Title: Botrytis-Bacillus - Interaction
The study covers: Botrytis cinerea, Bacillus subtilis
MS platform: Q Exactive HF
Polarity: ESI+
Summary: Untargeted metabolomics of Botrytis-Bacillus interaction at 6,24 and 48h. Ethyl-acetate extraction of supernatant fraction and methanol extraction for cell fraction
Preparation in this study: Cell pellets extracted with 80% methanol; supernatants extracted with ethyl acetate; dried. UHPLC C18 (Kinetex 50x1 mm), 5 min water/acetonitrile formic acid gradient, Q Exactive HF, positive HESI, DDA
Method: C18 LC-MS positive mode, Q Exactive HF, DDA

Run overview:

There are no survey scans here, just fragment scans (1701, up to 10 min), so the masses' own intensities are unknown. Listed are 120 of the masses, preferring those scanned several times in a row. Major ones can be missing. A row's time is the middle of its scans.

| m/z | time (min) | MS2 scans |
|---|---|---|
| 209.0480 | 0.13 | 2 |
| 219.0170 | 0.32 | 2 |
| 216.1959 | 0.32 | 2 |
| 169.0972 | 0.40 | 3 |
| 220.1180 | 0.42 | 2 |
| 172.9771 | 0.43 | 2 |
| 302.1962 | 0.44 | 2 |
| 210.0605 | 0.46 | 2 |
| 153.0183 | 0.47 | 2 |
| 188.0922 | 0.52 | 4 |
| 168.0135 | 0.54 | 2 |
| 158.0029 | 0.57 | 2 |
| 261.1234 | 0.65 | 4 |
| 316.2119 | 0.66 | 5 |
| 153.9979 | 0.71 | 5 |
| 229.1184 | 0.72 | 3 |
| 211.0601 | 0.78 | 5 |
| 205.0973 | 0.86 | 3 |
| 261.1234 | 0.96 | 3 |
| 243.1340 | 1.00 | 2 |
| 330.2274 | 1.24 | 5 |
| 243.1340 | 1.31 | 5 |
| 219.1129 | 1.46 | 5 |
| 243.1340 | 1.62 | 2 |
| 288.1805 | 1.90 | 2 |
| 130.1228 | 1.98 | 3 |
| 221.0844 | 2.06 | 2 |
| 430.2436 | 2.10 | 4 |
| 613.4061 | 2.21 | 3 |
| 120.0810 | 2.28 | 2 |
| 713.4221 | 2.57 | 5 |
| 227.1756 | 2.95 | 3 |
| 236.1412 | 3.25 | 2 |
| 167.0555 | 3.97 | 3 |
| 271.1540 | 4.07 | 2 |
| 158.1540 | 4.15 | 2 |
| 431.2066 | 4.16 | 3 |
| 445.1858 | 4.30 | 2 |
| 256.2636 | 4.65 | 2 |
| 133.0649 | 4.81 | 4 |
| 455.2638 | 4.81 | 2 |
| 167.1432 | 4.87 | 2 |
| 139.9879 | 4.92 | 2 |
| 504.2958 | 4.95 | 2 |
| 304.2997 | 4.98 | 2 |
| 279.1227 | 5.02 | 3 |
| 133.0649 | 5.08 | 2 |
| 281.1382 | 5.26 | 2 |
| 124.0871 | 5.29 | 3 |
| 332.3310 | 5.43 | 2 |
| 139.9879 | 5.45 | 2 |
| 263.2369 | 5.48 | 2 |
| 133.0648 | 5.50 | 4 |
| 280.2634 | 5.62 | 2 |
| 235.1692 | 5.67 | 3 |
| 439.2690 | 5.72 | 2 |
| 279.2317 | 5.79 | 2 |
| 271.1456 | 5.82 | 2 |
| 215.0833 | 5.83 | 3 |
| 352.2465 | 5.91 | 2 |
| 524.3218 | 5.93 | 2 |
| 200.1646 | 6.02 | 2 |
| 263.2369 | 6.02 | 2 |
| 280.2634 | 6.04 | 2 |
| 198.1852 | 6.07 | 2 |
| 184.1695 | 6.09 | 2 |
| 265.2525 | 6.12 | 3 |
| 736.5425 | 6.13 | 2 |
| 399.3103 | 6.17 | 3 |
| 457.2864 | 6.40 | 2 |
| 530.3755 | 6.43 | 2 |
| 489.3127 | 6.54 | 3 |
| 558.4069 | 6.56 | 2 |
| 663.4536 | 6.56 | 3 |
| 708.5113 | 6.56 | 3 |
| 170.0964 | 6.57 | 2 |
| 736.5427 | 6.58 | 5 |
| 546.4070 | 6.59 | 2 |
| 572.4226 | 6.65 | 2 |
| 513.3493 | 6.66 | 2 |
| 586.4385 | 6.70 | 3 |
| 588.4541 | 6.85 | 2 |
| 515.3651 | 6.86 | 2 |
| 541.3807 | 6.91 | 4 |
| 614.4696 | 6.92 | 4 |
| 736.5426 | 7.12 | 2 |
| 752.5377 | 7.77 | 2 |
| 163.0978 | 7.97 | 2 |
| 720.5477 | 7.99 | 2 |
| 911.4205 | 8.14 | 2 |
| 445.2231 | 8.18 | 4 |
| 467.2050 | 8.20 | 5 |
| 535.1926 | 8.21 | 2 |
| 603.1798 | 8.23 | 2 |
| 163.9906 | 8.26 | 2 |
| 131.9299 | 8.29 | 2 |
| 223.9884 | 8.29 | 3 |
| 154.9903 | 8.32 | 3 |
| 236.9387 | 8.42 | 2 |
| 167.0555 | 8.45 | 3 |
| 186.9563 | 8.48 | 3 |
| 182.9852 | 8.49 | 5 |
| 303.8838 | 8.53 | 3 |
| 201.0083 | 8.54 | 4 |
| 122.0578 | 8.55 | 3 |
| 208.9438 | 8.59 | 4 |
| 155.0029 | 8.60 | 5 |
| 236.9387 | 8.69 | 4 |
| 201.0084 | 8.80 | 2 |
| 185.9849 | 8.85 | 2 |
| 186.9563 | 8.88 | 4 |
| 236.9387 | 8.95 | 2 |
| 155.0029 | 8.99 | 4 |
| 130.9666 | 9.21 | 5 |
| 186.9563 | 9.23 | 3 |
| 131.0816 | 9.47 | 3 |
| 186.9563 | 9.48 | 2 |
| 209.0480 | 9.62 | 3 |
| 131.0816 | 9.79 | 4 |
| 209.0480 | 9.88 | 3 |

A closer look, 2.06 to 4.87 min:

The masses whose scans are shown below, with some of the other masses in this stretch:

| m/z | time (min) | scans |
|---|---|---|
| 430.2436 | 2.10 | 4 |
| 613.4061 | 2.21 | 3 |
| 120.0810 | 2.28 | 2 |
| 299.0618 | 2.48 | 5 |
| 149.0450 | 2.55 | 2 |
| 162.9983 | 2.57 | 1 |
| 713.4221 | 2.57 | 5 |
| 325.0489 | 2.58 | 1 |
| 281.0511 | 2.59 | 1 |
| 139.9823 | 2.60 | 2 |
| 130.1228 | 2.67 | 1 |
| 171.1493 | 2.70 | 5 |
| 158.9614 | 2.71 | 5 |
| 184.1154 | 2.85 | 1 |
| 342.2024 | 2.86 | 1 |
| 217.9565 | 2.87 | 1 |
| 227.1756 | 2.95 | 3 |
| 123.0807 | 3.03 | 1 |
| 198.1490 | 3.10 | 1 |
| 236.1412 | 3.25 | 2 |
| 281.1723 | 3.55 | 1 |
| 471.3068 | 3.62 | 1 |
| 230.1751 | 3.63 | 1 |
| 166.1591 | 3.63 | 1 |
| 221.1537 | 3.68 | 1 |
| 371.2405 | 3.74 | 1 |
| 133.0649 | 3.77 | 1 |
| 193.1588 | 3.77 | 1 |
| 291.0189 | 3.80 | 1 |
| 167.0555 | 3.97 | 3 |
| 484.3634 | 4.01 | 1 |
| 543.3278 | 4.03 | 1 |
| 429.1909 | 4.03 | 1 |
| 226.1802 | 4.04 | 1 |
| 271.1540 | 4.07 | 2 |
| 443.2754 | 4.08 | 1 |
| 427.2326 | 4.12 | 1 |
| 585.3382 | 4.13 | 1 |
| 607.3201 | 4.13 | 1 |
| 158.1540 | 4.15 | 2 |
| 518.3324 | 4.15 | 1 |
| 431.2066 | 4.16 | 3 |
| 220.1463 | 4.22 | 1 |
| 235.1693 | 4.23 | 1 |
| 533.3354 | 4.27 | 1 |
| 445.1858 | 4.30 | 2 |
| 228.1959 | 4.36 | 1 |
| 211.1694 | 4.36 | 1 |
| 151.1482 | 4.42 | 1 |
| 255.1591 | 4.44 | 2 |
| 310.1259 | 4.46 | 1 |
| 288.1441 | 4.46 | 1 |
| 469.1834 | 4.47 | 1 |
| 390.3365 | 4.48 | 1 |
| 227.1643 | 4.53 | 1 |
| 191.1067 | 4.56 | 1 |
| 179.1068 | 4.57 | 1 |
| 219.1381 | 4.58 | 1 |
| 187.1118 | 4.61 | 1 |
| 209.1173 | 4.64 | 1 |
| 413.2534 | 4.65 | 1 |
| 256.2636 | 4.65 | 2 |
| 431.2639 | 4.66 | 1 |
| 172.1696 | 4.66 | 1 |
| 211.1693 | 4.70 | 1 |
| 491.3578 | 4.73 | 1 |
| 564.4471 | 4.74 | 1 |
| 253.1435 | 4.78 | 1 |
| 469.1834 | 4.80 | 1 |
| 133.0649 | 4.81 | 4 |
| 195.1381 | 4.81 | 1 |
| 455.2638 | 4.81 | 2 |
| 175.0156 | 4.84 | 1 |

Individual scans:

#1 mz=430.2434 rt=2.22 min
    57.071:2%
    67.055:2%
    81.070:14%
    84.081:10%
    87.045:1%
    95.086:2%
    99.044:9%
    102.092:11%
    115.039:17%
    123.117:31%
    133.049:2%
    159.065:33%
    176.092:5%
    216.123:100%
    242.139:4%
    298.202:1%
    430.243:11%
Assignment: Tentatively COC(=O)CCC(=O)OCCN1C(C)(C)CC(OC(=O)CCC(=O)OC)CC1(C)C (C21H35NO8, [M+H]+). Likely class: Carboxylic acids and derivatives.
Assigned peaks:
  81.070 C6H9+
  84.081 C5H10N+
  99.044 C5H7O2+
  102.092 C5H12NO+
  115.039 C5H7O3+
  123.117 C9H15+
  159.065 C7H11O4+
  176.092 C7H14NO4+
  216.123 C10H18NO4+
  242.139 C12H20NO4+
  430.243 C21H36NO8+ (precursor)
Chance of each structure for C21H35NO8 [M+H]+:
  COC(=O)CCC(=O)OCCN1C(C)(C)CC(OC(=O)CCC(=O)OC)CC1(C)C: 0.59
  none of these: 0.41

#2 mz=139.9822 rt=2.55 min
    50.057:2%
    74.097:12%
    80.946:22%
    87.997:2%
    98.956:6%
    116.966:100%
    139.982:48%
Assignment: Reads as inorganic or metal-containing ion.

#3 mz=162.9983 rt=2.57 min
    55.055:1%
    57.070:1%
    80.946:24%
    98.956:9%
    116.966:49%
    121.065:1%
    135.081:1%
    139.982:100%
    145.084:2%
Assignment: Reads as inorganic or metal-containing ion.

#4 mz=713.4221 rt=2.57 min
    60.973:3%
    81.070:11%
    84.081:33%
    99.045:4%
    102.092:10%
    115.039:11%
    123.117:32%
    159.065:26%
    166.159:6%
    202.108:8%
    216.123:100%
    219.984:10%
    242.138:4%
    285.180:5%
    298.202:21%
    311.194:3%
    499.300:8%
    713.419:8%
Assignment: Tentative composition C36H61N2O12+.
Assigned peaks:
  81.070 C6H9+
  84.081 C5H10N+
  99.045 C5H7O2+
  102.092 C5H12NO+
  115.039 C5H7O3+
  123.117 C9H15+
  159.065 C7H11O4+
  166.159 C11H20N+
  202.108 C9H16NO4+
  216.123 C10H18NO4+
  298.202 C16H28NO4+
  713.419 C36H61N2O12+ (precursor)

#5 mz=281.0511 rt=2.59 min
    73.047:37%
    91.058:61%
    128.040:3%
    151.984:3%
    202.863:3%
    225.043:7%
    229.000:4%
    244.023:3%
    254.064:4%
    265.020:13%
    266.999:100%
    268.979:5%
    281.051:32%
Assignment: Reads as siloxane background ion.

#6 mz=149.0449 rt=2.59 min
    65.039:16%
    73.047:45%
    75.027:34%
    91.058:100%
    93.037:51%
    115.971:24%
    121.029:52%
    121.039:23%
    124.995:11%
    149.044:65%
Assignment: Not annotated.

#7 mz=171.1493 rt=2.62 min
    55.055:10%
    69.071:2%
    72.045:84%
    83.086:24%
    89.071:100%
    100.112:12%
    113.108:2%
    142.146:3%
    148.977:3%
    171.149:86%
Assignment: C9H19N2O+; most likely C9H18N2O as [M+H]+. No structure assigned.
Assigned peaks:
  55.055 C4H7+
  72.045 C3H6NO+
  83.086 C6H11+
  89.071 C3H9N2O+
  100.112 C6H14N+
  171.149 C9H19N2O+ (precursor)
Chance of each structure for C9H18N2O [M+H]+:
  3-Cyclohexyl-1,1-dimethylurea, CN(C)C(=O)NC1CCCCC1: 0.28
  none of these: 0.72

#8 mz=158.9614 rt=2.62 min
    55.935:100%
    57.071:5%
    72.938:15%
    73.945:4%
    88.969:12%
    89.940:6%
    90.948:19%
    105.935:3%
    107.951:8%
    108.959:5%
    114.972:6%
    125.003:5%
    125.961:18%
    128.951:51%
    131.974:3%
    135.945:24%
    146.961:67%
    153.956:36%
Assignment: Reads as salt cluster ion.

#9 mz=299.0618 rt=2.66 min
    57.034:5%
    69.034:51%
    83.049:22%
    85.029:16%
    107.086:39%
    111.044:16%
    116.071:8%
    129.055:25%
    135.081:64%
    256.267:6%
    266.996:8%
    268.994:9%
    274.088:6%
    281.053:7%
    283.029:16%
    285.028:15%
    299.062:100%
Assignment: Tentative composition C12H16N2O3PS+. This scan alone may not settle the call.

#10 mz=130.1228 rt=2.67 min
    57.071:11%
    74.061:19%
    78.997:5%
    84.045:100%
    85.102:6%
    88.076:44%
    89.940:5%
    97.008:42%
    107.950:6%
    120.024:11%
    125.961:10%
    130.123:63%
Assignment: Composition C7H16NO+; not identified further.

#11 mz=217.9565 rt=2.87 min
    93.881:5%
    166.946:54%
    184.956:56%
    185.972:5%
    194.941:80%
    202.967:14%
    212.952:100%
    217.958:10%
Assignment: Reads as inorganic or metal-containing ion.

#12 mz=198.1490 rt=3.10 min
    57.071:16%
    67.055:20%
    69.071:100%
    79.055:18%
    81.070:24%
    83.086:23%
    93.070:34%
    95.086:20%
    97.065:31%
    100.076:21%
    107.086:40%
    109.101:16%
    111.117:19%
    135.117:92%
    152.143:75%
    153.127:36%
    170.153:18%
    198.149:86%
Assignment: Tentative composition C11H20NO2+.
Assigned peaks:
  57.071 C4H9+
  67.055 C5H7+
  69.071 C5H9+
  79.055 C6H7+
  81.070 C6H9+
  83.086 C6H11+
  93.070 C7H9+
  95.086 C7H11+
  97.065 C6H9O+
  100.076 C5H10NO+
  107.086 C8H11+
  109.101 C8H13+
  111.117 C8H15+
  135.117 C10H15+
  152.143 C10H18N+
  153.127 C10H17O+
  198.149 C11H20NO2+ (precursor)

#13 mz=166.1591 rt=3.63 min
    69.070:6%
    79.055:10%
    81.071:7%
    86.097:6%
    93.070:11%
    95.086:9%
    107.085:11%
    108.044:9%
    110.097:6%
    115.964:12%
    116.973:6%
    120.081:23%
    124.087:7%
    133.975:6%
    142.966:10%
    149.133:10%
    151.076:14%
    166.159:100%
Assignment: Tentative composition C11H20N+. May be an in-source fragment.

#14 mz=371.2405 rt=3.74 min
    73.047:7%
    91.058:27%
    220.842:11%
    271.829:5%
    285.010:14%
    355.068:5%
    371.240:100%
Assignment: Reads as siloxane background ion.

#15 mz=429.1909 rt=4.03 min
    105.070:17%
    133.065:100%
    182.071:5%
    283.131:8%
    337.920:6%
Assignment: Tentative composition C24H29O7+.
Assigned peaks:
  105.070 C8H9+
  133.065 C9H9O+

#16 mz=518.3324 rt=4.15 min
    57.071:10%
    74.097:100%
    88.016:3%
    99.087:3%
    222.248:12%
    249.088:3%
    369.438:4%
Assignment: By mass alone: 74.097 C4H12N+. Ranked ion formulas (unconfirmed): C26H48NO9+, score 0.30.

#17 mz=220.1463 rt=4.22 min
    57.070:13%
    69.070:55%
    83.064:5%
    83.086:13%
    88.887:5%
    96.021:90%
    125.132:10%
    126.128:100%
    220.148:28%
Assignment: By mass alone: 126.128 C8H16N+, 83.086 C6H11+, 69.070 C5H9+, 57.070 C4H9+.

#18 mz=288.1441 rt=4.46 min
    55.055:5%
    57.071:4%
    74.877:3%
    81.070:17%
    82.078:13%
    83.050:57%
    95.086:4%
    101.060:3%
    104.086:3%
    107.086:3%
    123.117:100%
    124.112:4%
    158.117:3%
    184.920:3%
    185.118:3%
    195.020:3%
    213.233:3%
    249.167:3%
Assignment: Tentative composition C13H22NO6+.
Assigned peaks:
  55.055 C4H7+
  81.070 C6H9+
  83.050 C5H7O+
  123.117 C9H15+
  124.112 C8H14N+

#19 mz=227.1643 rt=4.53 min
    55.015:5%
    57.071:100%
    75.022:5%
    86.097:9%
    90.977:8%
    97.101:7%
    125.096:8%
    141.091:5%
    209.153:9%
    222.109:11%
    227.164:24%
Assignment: C13H23O3+; most likely C13H22O3 as [M+H]+. No structure assigned.
Assigned peaks:
  57.071 C4H9+
  97.101 C7H13+
  125.096 C8H13O+
  141.091 C8H13O2+
  227.164 C13H23O3+ (precursor)

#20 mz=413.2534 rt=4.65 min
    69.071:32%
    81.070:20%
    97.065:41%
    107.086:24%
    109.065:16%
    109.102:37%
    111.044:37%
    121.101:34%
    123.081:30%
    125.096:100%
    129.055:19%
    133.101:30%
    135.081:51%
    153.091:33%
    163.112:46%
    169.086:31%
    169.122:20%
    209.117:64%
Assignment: C22H37O7+; most likely C22H36O7 as [M+H]+. No structure assigned.
Assigned peaks:
  69.071 C5H9+
  81.070 C6H9+
  97.065 C6H9O+
  107.086 C8H11+
  109.065 C7H9O+
  109.102 C8H13+
  111.044 C6H7O2+
  121.101 C9H13+
  123.081 C8H11O+
  125.096 C8H13O+
  129.055 C6H9O3+
  133.101 C10H13+
  135.081 C9H11O+
  153.091 C9H13O2+
  163.112 C11H15O+
  169.086 C9H13O3+
  169.122 C10H17O2+
  209.117 C12H17O3+

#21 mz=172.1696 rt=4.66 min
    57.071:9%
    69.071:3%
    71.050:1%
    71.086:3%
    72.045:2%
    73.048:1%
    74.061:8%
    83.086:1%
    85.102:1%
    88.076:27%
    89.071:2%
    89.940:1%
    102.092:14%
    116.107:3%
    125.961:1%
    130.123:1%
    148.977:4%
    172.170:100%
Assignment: [M+H]+ of C10H21NO, probably Decanamide, CCCCCCCCCC(N)=O. Likely class: Fatty Acyls.
Assigned peaks:
  57.071 C4H9+ from *CCCC
  69.071 C5H9+
  71.050 C4H7O+
  71.086 C5H11+ from *CCCCC
  72.045 C3H6NO+
  74.061 C3H8NO+
  83.086 C6H11+
  85.102 C6H13+ from *CCCCCC
  88.076 C4H10NO+ from *CCCC(N)=O
  102.092 C5H12NO+ from *CCCCC(N)=O
  116.107 C6H14NO+ from *CCCCCC(N)=O
  172.170 C10H22NO+ (precursor)
Chance of each structure for C10H21NO [M+H]+:
  Decanamide, CCCCCCCCCC(N)=O: 0.73
  none of these: 0.27

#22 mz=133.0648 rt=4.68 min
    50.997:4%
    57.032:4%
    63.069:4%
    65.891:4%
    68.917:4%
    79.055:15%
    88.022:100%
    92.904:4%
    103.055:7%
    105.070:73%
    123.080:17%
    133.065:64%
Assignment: Tentative composition C9H9O+. May be an in-source fragment.

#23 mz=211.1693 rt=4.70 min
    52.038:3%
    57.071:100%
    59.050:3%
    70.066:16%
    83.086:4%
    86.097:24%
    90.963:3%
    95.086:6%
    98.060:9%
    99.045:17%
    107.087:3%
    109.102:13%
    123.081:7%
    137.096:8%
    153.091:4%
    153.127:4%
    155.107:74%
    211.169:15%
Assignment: Precursor loses C4H8 to 155.107. By mass alone: 155.107 C9H15O2+, 137.096 C9H13O+, 123.081 C8H11O+, 109.102 C8H13+, 99.045 C5H7O2+, 95.086 C7H11+.

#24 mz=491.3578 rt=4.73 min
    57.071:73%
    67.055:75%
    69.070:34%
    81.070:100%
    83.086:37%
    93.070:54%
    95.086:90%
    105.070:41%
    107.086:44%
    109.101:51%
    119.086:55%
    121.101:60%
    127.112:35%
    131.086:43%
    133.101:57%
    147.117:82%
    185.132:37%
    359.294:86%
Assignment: C26H51O8+; most likely C26H50O8 as [M+H]+. No structure assigned. Another ion of the same compound would help confirm this.
Assigned peaks:
  57.071 C4H9+
  67.055 C5H7+
  69.070 C5H9+
  81.070 C6H9+
  83.086 C6H11+
  93.070 C7H9+
  95.086 C7H11+
  105.070 C8H9+
  107.086 C8H11+
  109.101 C8H13+
  119.086 C9H11+
  121.101 C9H13+
  127.112 C8H15O+
  131.086 C10H11+
  133.101 C10H13+
  147.117 C11H15+
  185.132 C14H17+

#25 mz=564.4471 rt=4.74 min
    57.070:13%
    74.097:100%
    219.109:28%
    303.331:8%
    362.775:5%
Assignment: By mass alone: 74.097 C4H12N+, 57.070 C4H9+. Ranked ion formulas (unconfirmed): C30H62NO8+, score 0.46.

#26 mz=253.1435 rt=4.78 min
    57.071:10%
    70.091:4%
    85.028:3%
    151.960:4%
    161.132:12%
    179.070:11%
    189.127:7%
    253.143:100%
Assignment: Tentative composition C14H21O4+.
Assigned peaks:
  57.071 C4H9+
  85.028 C4H5O2+
  161.132 C12H17+
  179.070 C10H11O3+
  253.143 C14H21O4+ (precursor)
Chance of each structure for C14H20O4 [M+H]+:
  CC1(C)CCCC2=C1CC(C(=O)O)C(C(=O)O)C2: 0.11
  CC(C)=CC1C=C(C)C(C)C(C(=O)O)C1C(=O)O: 0.07
  6-tert-butyl-3-(2,2-dimethylpropanoyl)-4-hydroxypyran-2-one, CC(C)(C)C(=O)c1c(O)cc(C(C)(C)C)oc1=O: 0.05
  none of these: 0.77

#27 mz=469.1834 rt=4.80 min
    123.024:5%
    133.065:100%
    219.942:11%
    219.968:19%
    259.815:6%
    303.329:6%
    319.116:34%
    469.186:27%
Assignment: Tentative composition C24H30NaO8+.
Assigned peaks:
  133.065 C9H9O+
  319.116 C15H20NaO6+
  469.186 C24H30NaO8+ (precursor)

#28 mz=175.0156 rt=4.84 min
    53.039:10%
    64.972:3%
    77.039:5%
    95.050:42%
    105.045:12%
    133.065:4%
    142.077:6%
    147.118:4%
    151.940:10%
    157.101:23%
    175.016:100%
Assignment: Tentatively Phenylphosphoric acid, O=P(O)(O)Oc1ccccc1 (C6H7O4P, [M+H]+). This spectrum alone may not be enough to confirm it.
Assigned peaks:
  53.039 C4H5+
  77.039 C6H5+
  95.050 C6H7O+
  175.016 C6H8O4P+ (precursor)
Chance of each structure for C6H7O4P [M+H]+:
  Phenylphosphoric acid, O=P(O)(O)Oc1ccccc1: 0.56
  none of these: 0.44

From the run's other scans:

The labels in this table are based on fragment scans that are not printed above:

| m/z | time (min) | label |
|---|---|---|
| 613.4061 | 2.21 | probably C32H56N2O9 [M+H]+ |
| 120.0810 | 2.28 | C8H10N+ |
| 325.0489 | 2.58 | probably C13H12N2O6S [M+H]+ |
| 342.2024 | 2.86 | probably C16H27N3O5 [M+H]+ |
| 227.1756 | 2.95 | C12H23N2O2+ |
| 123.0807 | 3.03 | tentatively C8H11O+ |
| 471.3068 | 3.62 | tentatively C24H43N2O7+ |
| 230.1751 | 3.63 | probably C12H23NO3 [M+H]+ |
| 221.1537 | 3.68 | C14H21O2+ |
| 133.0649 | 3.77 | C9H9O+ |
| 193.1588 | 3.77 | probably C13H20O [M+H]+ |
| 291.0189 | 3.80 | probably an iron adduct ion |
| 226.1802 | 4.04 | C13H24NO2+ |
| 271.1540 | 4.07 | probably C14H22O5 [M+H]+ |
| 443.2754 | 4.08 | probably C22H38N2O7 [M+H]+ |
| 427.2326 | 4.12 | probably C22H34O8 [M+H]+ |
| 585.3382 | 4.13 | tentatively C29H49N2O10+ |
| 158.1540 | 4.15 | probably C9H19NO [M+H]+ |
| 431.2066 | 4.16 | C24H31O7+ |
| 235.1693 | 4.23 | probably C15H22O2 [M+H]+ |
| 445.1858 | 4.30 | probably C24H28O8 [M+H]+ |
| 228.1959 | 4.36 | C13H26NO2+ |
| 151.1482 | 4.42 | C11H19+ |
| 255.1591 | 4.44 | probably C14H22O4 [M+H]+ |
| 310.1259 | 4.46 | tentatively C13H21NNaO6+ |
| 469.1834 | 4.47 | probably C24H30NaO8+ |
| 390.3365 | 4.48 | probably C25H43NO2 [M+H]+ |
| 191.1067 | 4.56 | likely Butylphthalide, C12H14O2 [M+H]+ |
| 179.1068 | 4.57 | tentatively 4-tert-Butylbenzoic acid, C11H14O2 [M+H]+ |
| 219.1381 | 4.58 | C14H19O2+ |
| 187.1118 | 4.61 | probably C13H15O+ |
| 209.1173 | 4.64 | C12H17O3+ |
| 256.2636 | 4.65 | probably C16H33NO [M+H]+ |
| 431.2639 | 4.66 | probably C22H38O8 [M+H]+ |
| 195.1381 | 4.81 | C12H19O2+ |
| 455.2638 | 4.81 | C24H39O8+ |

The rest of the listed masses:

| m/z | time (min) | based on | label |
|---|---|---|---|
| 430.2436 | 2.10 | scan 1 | tentatively COC(=O)CCC(=O)OCCN1C(C)(C)CC(OC(=O)CCC(=O)OC)CC1(C)C, C21H35NO8 [M+H]+, usually a lab contaminant |
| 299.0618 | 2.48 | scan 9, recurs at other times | tentatively C12H16N2O3PS+ (perhaps background, or a peak's tail) |
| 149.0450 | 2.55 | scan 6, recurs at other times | unknown (perhaps background, or a peak's tail) |
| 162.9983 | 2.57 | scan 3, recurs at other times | probably an inorganic or metal-containing ion (perhaps background, or a peak's tail) |
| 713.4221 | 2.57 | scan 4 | tentatively C36H61N2O12+ |
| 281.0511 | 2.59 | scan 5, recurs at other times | probably a siloxane background ion (perhaps background, or a peak's tail) |
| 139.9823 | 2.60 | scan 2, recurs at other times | probably an inorganic or metal-containing ion (perhaps background, or a peak's tail) |
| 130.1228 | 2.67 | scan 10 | probably C7H16NO+ |
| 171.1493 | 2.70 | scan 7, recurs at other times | probably C9H18N2O [M+H]+ (perhaps background, or a peak's tail) |
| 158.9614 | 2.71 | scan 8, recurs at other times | probably a salt cluster ion (perhaps background, or a peak's tail) |
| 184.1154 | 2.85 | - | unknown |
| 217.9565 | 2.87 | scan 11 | probably an inorganic or metal-containing ion |
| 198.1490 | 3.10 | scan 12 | tentatively C11H20NO2+ |
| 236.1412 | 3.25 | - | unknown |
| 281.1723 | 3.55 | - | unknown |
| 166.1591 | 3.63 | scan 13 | tentatively C11H20N+ |
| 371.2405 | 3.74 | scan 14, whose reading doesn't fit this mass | unknown |
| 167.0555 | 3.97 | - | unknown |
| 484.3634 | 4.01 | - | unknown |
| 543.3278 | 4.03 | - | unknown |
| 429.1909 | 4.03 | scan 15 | tentatively C24H29O7+ |
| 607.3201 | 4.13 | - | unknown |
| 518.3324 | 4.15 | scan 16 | unknown |
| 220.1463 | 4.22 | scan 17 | unknown |
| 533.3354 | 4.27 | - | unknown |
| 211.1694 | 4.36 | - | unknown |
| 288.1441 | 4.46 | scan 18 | tentatively C13H22NO6+ |
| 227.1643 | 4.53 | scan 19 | probably C13H22O3 [M+H]+ |
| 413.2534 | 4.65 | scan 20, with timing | probably [M+H-H2O]+ of the molecule that gives 431.2639 (C22H38O8) |
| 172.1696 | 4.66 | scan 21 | likely Decanamide, C10H21NO [M+H]+ |
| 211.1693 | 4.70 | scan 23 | unknown |
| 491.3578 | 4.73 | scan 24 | probably C26H50O8 [M+H]+ |
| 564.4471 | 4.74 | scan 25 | unknown |
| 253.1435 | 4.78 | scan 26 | tentatively C14H21O4+ |
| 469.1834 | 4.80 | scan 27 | tentatively C24H30NaO8+ |
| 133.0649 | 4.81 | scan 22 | tentatively C9H9O+ |
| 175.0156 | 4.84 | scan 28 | tentatively Phenylphosphoric acid, C6H7O4P [M+H]+ |

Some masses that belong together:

- At 4.66 min, 2 masses probably come from one molecule, C22H38O8: 431.2639 [M+H]+ and 413.2534 [M+H-H2O]+.